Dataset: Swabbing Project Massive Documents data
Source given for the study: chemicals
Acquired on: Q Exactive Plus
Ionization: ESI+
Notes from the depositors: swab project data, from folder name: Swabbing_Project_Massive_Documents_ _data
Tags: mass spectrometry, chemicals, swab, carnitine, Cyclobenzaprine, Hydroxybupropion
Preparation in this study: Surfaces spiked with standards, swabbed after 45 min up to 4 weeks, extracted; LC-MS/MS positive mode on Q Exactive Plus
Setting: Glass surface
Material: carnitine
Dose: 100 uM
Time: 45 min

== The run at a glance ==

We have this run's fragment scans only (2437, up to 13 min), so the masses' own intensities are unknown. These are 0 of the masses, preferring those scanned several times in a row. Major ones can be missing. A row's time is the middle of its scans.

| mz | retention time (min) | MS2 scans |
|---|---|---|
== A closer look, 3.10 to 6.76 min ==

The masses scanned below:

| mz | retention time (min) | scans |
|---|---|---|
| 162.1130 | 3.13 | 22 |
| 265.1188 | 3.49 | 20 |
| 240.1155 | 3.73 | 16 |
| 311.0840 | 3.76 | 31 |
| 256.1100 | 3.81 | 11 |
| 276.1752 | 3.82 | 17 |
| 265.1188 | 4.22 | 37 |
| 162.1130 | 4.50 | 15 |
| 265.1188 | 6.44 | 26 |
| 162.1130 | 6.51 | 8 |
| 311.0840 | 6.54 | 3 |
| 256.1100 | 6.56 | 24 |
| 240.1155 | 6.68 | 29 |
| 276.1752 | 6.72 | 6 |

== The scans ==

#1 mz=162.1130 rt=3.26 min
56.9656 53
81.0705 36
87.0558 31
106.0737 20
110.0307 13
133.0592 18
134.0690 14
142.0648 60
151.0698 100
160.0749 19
Ion formula probably C7H16NO3+. Some main peaks are unassigned, so the spectrum may be mixed.

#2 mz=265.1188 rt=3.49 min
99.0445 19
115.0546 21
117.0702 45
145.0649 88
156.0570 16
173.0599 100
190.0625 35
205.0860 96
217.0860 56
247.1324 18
Ion formula probably C13H17N2O4+.

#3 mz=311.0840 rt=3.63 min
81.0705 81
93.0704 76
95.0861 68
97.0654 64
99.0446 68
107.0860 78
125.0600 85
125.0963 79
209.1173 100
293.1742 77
[M+H]+ of C12H14N4O4S; a weak lead is Sulfadimethoxine, COc1cc(NS(=O)(=O)c2ccc(N)cc2)nc(OC)n1 or something close to it. A better scan would help confirm this.
Ranked candidates for C12H14N4O4S [M+H]+: 31% Sulfadimethoxine, COc1cc(NS(=O)(=O)c2ccc(N)cc2)nc(OC)n1; 6% Sulfadoxine, COc1ncnc(NS(=O)(=O)c2ccc(N)cc2)c1OC; 5% sulphamoprine, COc1cc(OC)nc(NS(=O)(=O)c2ccc(N)cc2)n1; 58% other

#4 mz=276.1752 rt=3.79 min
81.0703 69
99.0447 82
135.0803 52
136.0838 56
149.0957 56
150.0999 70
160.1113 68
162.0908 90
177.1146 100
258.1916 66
Ion formula probably C20H22N+. The call may need more than this one scan.

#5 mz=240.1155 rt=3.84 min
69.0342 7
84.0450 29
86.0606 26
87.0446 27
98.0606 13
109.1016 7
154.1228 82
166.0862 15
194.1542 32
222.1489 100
Small ions: 109.1016 C8H13+, 98.0606 C5H8NO+, 86.0606 C4H8NO+, 84.0450 C4H6NO+, 69.0342 C4H5O+. Possible markers: 84.0450 (glutamate or glutamine fragment).

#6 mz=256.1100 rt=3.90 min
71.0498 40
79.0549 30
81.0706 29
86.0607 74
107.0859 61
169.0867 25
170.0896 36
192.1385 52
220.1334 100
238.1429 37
Candidate ion formulas, none certain: C13H19ClNO2+ 0.32. Neutral losses: HCl to 220.1334. Small ions: 107.0859 C8H11+, 86.0607 C4H8NO+, 81.0706 C6H9+, 79.0549 C6H7+, 71.0498 C4H7O+.

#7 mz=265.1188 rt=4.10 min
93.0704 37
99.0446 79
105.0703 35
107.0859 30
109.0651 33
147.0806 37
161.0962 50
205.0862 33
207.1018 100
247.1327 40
Likely Phenylacetylglutamine, NC(=O)CCC(NC(=O)Cc1ccccc1)C(=O)O (C13H16N2O4, [M+H]+). A better scan would help confirm this.
Ranked candidates for C13H16N2O4 [M+H]+: 75% Phenylacetylglutamine, NC(=O)CCC(NC(=O)Cc1ccccc1)C(=O)O; 4% (2-phenylacetyl) (2S)-2,5-diamino-5-oxopentanoate, NC(=O)CCC(N)C(=O)OC(=O)Cc1ccccc1; 21% other

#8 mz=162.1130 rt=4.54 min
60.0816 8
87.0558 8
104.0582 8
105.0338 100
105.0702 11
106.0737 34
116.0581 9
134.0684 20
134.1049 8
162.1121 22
Composition C7H16NO3+; not identified further. A better scan would help confirm this. Some main peaks are unassigned, so the spectrum may be mixed.

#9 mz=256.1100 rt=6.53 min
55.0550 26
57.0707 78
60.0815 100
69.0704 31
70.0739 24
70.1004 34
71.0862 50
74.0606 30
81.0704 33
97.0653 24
Ion formula probably C13H19ClNO2+.

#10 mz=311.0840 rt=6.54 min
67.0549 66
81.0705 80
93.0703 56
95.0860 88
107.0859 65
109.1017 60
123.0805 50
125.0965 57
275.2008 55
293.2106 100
Small ions: 109.1017 C8H13+, 107.0859 C8H11+, 95.0860 C7H11+, 81.0705 C6H9+, 67.0549 C5H7+.

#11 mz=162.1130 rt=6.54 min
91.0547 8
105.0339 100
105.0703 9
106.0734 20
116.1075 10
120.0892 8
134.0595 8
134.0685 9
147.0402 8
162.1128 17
Ion formula probably C7H16NO3+. Some main peaks are unassigned, so the spectrum may be mixed.

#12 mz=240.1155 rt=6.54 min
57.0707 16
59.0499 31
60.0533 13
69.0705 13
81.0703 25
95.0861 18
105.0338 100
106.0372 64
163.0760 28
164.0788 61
C13H19ClNO+; most likely C13H18ClNO as [M+H]+. No structure assigned. A better scan would help confirm this.

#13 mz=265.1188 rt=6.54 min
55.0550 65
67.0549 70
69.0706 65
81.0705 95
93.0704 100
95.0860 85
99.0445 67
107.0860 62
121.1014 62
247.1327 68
Composition C13H17N2O4+; not identified further. A better scan would help confirm this.

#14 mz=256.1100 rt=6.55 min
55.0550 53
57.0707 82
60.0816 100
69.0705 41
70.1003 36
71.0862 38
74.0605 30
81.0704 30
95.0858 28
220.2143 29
Ion formula probably C13H19ClNO2+. A better scan would help confirm this.

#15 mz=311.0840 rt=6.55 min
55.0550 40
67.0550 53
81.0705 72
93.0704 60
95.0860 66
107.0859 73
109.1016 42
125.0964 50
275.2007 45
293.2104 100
Small ions: 107.0859 C8H11+, 95.0860 C7H11+, 93.0704 C7H9+, 81.0705 C6H9+, 67.0550 C5H7+.

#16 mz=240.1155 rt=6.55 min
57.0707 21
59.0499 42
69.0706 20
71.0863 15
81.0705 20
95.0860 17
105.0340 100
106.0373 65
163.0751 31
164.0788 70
C13H19ClNO+; most likely C13H18ClNO as [M+H]+. No structure assigned. A better scan would help confirm this.

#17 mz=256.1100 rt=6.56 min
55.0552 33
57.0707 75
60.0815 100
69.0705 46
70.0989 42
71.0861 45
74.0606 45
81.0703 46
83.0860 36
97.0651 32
C13H19ClNO2+; most likely C13H18ClNO2 as [M+H]+. No structure assigned. A better scan would help confirm this.

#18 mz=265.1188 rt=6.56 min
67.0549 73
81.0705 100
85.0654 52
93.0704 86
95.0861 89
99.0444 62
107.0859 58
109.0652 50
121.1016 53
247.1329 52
Composition C13H17N2O4+; not identified further. A better scan would help confirm this.

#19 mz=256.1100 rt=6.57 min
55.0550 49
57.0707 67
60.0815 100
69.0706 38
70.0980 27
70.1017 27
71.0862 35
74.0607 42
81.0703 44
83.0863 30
Ion formula probably C13H19ClNO2+. A better scan would help confirm this.

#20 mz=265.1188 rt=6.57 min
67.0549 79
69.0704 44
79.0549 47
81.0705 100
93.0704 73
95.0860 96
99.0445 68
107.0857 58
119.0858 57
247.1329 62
Composition C13H17N2O4+; not identified further. A better scan would help confirm this.

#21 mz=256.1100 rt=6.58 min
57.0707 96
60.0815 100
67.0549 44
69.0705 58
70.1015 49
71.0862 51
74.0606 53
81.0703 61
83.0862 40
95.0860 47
C13H19ClNO2+; most likely C13H18ClNO2 as [M+H]+. No structure assigned. A better scan would help confirm this.

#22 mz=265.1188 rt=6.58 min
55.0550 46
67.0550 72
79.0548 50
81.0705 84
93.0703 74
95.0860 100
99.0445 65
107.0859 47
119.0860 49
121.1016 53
Composition C13H17N2O4+; not identified further. A better scan would help confirm this.

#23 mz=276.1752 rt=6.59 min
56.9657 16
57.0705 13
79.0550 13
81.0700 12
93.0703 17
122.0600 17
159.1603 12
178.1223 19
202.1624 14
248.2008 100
Ion formula probably C20H22N+. A better scan would help confirm this.

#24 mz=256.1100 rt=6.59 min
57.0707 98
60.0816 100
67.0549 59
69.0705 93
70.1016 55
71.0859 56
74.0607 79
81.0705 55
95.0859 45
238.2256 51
C13H19ClNO2+; most likely C13H18ClNO2 as [M+H]+. No structure assigned. A better scan would help confirm this.

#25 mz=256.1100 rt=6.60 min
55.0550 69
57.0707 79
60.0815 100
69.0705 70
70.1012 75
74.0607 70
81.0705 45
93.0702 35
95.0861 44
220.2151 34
Ion formula probably C13H19ClNO2+.

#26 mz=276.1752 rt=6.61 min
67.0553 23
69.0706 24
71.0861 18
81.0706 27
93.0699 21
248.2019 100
Ion formula probably C20H22N+.

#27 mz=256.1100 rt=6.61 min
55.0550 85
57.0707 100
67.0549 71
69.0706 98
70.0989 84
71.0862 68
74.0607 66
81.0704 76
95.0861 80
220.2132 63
C13H19ClNO2+; most likely C13H18ClNO2 as [M+H]+. No structure assigned. A better scan would help confirm this.

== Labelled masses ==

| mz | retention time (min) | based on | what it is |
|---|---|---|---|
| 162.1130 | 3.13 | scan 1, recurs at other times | tentatively C7H16NO3+ (the spectrum may be mixed) (perhaps background, or a peak's tail) |
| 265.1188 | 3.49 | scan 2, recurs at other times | tentatively C13H17N2O4+ (perhaps background, or a peak's tail) |
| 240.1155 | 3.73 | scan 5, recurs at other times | not assigned (perhaps background, or a peak's tail) |
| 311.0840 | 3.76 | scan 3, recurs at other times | tentatively Sulfadimethoxine or an isomer, C12H14N4O4S [M+H]+, often an added standard (perhaps background, or a peak's tail) |
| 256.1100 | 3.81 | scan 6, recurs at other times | not assigned (perhaps background, or a peak's tail) |
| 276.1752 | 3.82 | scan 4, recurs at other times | tentatively C20H22N+ (perhaps background, or a peak's tail) |
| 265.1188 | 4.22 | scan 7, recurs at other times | likely Phenylacetylglutamine, C13H16N2O4 [M+H]+ (perhaps background, or a peak's tail) |
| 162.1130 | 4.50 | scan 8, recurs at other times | probably C7H16NO3+ (the spectrum may be mixed) (perhaps background, or a peak's tail) |
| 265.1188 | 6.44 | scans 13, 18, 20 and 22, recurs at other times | probably C13H17N2O4+ (perhaps background, or a peak's tail) |
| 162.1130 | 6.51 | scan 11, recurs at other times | tentatively C7H16NO3+ (the spectrum may be mixed) (perhaps background, or a peak's tail) |
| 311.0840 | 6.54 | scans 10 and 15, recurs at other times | not assigned (perhaps background, or a peak's tail) |
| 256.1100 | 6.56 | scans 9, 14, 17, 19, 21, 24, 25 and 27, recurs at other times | probably C13H18ClNO2 [M+H]+ (perhaps background, or a peak's tail) |
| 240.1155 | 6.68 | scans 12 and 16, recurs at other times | probably C13H18ClNO [M+H]+ (perhaps background, or a peak's tail) |
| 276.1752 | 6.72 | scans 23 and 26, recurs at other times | tentatively C20H22N+ (perhaps background, or a peak's tail) |